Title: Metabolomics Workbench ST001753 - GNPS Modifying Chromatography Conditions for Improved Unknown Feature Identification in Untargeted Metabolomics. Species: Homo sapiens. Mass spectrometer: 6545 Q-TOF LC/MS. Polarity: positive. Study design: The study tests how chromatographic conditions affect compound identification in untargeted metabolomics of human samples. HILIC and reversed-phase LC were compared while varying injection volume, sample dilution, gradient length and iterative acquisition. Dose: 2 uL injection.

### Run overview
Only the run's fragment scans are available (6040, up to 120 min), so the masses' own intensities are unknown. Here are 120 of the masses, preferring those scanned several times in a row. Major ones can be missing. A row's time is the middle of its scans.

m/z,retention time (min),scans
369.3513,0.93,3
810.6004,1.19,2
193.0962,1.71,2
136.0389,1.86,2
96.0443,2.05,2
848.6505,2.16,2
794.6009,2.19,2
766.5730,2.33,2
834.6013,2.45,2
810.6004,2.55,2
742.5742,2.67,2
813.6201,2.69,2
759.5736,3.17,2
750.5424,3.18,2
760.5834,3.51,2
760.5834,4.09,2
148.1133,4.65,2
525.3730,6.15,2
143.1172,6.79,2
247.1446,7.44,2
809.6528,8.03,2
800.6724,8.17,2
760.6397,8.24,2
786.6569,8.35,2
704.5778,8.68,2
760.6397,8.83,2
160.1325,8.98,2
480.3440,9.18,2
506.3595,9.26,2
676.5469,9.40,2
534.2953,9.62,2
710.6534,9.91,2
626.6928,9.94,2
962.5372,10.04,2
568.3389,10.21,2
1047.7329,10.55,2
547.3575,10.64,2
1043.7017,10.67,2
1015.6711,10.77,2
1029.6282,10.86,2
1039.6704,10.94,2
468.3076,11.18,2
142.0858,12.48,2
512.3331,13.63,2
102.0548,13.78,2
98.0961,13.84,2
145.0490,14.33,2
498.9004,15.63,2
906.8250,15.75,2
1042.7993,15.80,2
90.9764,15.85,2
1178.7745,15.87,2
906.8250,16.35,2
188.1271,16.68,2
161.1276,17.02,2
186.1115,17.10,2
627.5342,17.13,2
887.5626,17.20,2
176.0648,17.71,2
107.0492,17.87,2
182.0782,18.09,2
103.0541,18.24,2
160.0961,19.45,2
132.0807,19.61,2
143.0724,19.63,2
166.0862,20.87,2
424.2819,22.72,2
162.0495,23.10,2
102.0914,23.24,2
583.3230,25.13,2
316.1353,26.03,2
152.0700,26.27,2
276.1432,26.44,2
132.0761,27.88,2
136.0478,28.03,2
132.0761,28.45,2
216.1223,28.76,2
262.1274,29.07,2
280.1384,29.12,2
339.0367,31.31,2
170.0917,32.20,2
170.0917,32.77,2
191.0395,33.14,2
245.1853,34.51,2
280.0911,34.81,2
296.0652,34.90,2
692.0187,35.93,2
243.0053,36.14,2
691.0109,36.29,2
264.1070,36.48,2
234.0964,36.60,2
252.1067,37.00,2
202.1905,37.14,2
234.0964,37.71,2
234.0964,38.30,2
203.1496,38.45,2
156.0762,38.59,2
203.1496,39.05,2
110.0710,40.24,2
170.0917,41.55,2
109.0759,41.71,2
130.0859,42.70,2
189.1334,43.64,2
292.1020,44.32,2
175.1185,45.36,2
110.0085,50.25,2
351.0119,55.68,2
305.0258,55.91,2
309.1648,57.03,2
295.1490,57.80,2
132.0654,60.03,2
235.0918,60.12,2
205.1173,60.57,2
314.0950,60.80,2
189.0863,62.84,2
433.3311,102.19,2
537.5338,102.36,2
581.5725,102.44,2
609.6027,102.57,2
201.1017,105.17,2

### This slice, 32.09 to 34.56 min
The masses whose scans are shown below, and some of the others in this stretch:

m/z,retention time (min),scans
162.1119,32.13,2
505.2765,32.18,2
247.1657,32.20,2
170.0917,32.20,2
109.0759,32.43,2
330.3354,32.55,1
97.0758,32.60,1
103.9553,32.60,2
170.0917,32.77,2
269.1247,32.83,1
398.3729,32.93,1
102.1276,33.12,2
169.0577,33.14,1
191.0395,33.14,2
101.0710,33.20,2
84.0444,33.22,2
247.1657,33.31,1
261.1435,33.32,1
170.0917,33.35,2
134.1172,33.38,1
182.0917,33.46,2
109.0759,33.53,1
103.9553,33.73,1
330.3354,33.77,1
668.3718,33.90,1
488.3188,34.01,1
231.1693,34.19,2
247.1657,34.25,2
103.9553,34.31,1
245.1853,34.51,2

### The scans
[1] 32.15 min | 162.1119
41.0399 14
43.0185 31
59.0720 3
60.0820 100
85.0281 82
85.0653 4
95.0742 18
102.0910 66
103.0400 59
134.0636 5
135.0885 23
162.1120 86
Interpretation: Ion formula C7H16NO3+; adduct and structure open.
Peaks: 162.1120 C7H16NO3+ precursor; 102.0910 C5H12NO+ (C2H4O2 lost); 85.0281 C4H5O2+; 43.0185 C2H3O+ (C5H13NO2 lost)

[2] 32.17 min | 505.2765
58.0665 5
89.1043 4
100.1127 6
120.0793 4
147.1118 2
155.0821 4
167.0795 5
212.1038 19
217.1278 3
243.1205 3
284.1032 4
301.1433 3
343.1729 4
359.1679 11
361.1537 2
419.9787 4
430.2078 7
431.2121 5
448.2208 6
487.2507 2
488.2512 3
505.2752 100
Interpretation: Ion formula probably C24H37N6O6+.
Peaks: 505.2752 C24H37N6O6+ precursor; 488.2512 C24H34N5O6+ (NH3 lost); 430.2078 C21H28N5O5+ (C3H9NO lost); 361.1537 C22H21N2O3+; 359.1679 C13H23N6O6+ (C11H14 lost); 343.1729 C13H23N6O5+ (C11H14O lost); 301.1433 C18H21O4+; 284.1032 C15H14N3O3+; 243.1205 C8H15N6O3+; 217.1278 C8H17N4O3+; 155.0821 C7H11N2O2+; 147.1118 C6H15N2O2+; 100.1127 C6H14N+

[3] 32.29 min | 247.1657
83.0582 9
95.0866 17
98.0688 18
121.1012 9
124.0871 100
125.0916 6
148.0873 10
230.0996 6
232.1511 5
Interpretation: Ion formula probably C12H19N6+. This ion alone may not settle the call.
Peaks: 148.0873 C8H10N3+ (C4H9N3 lost); 124.0871 C6H10N3+ (C6H9N3 lost)

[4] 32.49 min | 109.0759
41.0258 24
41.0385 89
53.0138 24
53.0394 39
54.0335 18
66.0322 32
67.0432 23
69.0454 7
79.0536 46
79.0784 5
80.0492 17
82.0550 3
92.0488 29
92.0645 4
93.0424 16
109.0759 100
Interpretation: C6H9N2+; most likely C6H8N2 as [M+H]+. No structure assigned.
Structure candidates for C6H8N2 [M+H]+, most likely first: 0.08 3,6-dimethylpyridazine, Cc1ccc(C)nn1; 0.04 4,5-dimethylpyridazine, Cc1cnncc1C; 0.88 none of these
Peaks: 109.0759 C6H9N2+ precursor; 92.0488 C6H6N+ (NH3 lost); 80.0492 C5H6N+ (CH3N lost); 54.0335 C3H4N+ (C3H5N lost); 53.0394 C4H5+ (C2H4N2 lost); 53.0138 C2HN2+ (C4H8 lost); 41.0385 C3H5+ (C3H4N2 lost)

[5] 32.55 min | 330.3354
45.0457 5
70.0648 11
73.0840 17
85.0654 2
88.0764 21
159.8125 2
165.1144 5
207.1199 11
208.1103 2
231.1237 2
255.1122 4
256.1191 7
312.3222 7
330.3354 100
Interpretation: Ion formula C20H44NO2+; adduct and structure open.

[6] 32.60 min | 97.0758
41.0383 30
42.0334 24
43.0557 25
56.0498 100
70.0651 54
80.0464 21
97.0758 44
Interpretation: Ion formula C5H9N2+; adduct and structure open. A better scan would help confirm this.
Peaks: 97.0758 C5H9N2+ precursor; 70.0651 C4H8N+ (HCN lost); 56.0498 C3H6N+ (C2H3N lost); 42.0334 C2H4N+ (C3H5N lost); 41.0383 C3H5+ (C2H4N2 lost)

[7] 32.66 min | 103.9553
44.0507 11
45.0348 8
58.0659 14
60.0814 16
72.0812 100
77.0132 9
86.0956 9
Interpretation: Unassigned.

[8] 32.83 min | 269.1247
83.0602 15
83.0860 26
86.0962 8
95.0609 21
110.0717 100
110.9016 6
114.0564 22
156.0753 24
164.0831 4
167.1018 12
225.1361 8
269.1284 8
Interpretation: C11H16N4O4, [M+H]+: N-Acetyl-L-carnosine or an isomer (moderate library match). CC(=O)NCCC(=O)NC(Cc1cnc[nH]1)C(=O)O.
Peaks: 110.0717 C5H8N3+ (C6H9NO4 lost); 95.0609 C5H7N2+ (C6H10N2O4 lost); 83.0602 C4H7N2+ (C7H10N2O4 lost)

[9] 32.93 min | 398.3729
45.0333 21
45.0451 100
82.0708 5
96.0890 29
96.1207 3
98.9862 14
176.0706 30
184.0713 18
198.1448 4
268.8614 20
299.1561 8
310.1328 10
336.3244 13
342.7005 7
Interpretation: Small ions: 45.0333 C2H5O+. Ranked ion formulas (unconfirmed): C23H48N3O2+ 0.19.

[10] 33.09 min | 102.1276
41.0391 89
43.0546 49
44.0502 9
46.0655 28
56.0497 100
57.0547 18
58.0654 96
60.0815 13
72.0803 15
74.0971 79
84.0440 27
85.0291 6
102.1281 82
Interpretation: C6H16N+; most likely C6H15N as [M+H]+. No structure assigned.
Structure candidates for C6H15N [M+H]+, most likely first: 0.15 hexylamine, CCCCCCN; 0.04 Dipropylamine, CCCNCCC; 0.81 none of these
Peaks: 102.1281 C6H16N+ precursor; 74.0971 C4H12N+ (C2H4 lost); 72.0803 C4H10N+ (C2H6 lost); 60.0815 C3H10N+ (C3H6 lost); 58.0654 C3H8N+ (C3H8 lost); 46.0655 C2H8N+ (C4H8 lost); 44.0502 C2H6N+ (C4H10 lost); 43.0546 C3H7+ (C3H9N lost); 41.0391 C3H5+

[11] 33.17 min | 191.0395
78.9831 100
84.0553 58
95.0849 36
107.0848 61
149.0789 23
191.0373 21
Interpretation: Not annotated.

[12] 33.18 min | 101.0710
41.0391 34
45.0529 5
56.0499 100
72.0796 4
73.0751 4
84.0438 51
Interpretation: Ion formula C4H9N2O+; adduct and structure open.
Peaks: 84.0438 C4H6NO+ (NH3 lost); 73.0751 C3H9N2+ (CO lost); 56.0499 C3H6N+ (CH3NO lost); 41.0391 C3H5+ (CH4N2O lost)

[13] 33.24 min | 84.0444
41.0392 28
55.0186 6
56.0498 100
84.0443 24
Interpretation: Ion formula C4H6NO+; adduct and structure open.
Peaks: 84.0443 C4H6NO+ precursor; 56.0498 C3H6N+ (CO lost); 55.0186 C3H3O+ (CH3N lost); 41.0392 C3H5+ (HNCO lost)

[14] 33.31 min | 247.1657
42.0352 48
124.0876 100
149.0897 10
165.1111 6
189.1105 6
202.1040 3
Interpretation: Ion formula probably C12H19N6+. This ion alone may not settle the call.
Peaks: 124.0876 C6H10N3+ (C6H9N3 lost)

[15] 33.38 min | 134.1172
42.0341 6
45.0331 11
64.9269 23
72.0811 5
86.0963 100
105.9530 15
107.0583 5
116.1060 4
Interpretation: C6H16NO2+; most likely C6H15NO2 as [M+H]+. No structure assigned.
Peaks: 86.0963 C5H12N+ (CH4O2 lost); 72.0811 C4H10N+ (C2H6O2 lost); 45.0331 C2H5O+ (C4H11NO lost); 42.0341 C2H4N+

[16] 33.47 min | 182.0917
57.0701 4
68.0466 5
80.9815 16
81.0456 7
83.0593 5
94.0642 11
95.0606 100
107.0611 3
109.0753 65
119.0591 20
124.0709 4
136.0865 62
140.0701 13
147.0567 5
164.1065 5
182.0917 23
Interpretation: C8H12N3O2+; most likely C8H11N3O2 as [M+H]+. No structure assigned.
Structure candidates for C8H11N3O2 [M+H]+, most likely first: 0.36 CC1NC(C(=O)O)Cc2[nH]cnc21; 0.10 CC1(C(=O)O)Cc2nc[nH]c2CN1; 0.04 CC1(C(=O)O)NCCc2[nH]cnc21; 0.03 Cn1cnc2c1CC(C(=O)O)NC2; 0.47 none of these
Peaks: 182.0917 C8H12N3O2+ precursor; 140.0701 C7H10NO2+ (CH2N2 lost); 136.0865 C7H10N3+ (CH2O2 lost); 119.0591 C7H7N2+ (CH5NO2 lost); 109.0753 C6H9N2+ (C2H3NO2 lost); 95.0606 C5H7N2+ (C3H5NO2 lost); 94.0642 C6H8N+ (C2H4N2O2 lost); 83.0593 C4H7N2+ (C4H5NO2 lost); 81.0456 C4H5N2+ (C4H7NO2 lost)

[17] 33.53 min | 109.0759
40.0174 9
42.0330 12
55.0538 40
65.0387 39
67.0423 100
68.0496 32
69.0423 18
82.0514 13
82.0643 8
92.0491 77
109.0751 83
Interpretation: Ion formula C6H9N2+; adduct and structure open.
Peaks: 109.0751 C6H9N2+ precursor; 92.0491 C6H6N+ (NH3 lost); 82.0643 C5H8N+ (HCN lost); 68.0496 C4H6N+ (C2H3N lost); 65.0387 C5H5+ (CH4N2 lost); 55.0538 C4H7+ (C2H2N2 lost); 42.0330 C2H4N+ (C4H5N lost); 40.0174 C2H2N+ (C4H7N lost)

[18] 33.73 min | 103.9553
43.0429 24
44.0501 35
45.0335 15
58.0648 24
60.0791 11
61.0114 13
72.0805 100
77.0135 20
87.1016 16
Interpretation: Not annotated.

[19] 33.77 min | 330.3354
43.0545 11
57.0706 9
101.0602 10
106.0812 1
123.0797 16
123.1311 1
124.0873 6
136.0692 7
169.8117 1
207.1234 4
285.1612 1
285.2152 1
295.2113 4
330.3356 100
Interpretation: Ion formula probably C20H44NO2+.

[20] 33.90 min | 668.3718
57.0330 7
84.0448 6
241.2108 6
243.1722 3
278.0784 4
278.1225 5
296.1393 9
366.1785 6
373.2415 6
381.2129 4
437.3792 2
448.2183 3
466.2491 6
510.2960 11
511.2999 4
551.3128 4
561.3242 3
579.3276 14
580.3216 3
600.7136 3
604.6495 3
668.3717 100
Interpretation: Small ions: 84.0448 C4H6NO+, 57.0330 C3H5O+. Possible markers: 84.0448 (glutamate or glutamine fragment).

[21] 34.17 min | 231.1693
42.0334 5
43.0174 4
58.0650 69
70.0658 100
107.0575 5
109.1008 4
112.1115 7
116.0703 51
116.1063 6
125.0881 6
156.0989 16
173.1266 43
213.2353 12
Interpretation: Ion formula C11H23N2O3+; adduct and structure open.
Peaks: 116.1063 C6H14NO+ (C5H9NO2 lost); 116.0703 C5H10NO2+ (C6H13NO lost); 112.1115 C7H14N+ (C4H9NO3 lost); 70.0658 C4H8N+ (C7H15NO3 lost); 58.0650 C3H8N+ (C8H15NO3 lost); 43.0174 C2H3O+ (C9H20N2O2 lost); 42.0334 C2H4N+ (C9H19NO3 lost)

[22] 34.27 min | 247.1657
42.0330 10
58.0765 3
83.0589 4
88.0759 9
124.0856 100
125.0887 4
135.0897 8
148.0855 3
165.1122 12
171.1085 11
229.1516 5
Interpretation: Ion formula probably C12H19N6+. This ion alone may not settle the call.

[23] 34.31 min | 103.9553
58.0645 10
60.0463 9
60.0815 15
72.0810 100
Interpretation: Not annotated.

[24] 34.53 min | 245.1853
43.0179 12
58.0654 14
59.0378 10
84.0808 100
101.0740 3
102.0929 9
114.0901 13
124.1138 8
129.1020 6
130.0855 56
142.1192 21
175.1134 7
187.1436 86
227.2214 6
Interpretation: C12H25N2O3+; most likely C12H24N2O3 as [M+H]+. No structure assigned.
Structure candidates for C12H24N2O3 [M+H]+, most likely first: 0.13 CC(=O)CC(C)(C)NCCCCC(N)C(=O)O (in silico); 0.87 none of these
Peaks: 187.1436 C9H19N2O2+ (C3H6O lost); 130.0855 C6H12NO2+ (C6H13NO lost); 129.1020 C6H13N2O+ (C6H12O2 lost); 114.0901 C6H12NO+ (C6H13NO2 lost); 84.0808 C5H10N+ (C7H15NO3 lost); 58.0654 C3H8N+ (C9H17NO3 lost); 43.0179 C2H3O+

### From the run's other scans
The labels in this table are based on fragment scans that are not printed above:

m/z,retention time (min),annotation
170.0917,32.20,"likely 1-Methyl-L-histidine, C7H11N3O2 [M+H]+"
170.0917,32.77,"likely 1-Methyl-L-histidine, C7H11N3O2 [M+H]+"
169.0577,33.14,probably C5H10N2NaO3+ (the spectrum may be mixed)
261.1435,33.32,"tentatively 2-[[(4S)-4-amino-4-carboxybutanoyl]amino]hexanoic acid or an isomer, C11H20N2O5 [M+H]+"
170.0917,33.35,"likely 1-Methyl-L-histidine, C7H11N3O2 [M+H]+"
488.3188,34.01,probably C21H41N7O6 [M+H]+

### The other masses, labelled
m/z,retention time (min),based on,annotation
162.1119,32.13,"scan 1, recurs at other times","C7H16NO3+ (perhaps background, or a peak's tail)"
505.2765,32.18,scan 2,tentatively C24H37N6O6+
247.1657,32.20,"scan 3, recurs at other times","tentatively C12H19N6+ (perhaps background, or a peak's tail)"
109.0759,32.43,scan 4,probably C6H8N2 [M+H]+
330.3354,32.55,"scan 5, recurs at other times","probably C20H44NO2+ (perhaps background, or a peak's tail)"
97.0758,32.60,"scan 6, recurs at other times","probably C5H9N2+ (perhaps background, or a peak's tail)"
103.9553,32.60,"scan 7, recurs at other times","not assigned (perhaps background, or a peak's tail)"
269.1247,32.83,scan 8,"tentatively N-Acetyl-L-carnosine or an isomer, C11H16N4O4 [M+H]+"
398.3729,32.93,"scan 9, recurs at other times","not assigned (perhaps background, or a peak's tail)"
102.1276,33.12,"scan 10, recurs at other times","probably C6H15N [M+H]+ (perhaps background, or a peak's tail)"
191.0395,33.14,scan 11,not assigned
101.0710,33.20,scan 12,C4H9N2O+
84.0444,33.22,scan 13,C4H6NO+
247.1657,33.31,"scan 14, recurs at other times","tentatively C12H19N6+ (perhaps background, or a peak's tail)"
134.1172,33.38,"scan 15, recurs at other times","probably C6H15NO2 [M+H]+ (perhaps background, or a peak's tail)"
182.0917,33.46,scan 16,probably C8H11N3O2 [M+H]+
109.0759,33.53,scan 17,C6H9N2+
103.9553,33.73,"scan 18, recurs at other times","not assigned (perhaps background, or a peak's tail)"
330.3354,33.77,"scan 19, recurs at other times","tentatively C20H44NO2+ (perhaps background, or a peak's tail)"
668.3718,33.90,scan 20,not assigned
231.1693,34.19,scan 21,C11H23N2O3+
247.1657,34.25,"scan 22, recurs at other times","tentatively C12H19N6+ (perhaps background, or a peak's tail)"
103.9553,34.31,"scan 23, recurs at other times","not assigned (perhaps background, or a peak's tail)"
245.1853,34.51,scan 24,probably C12H24N2O3 [M+H]+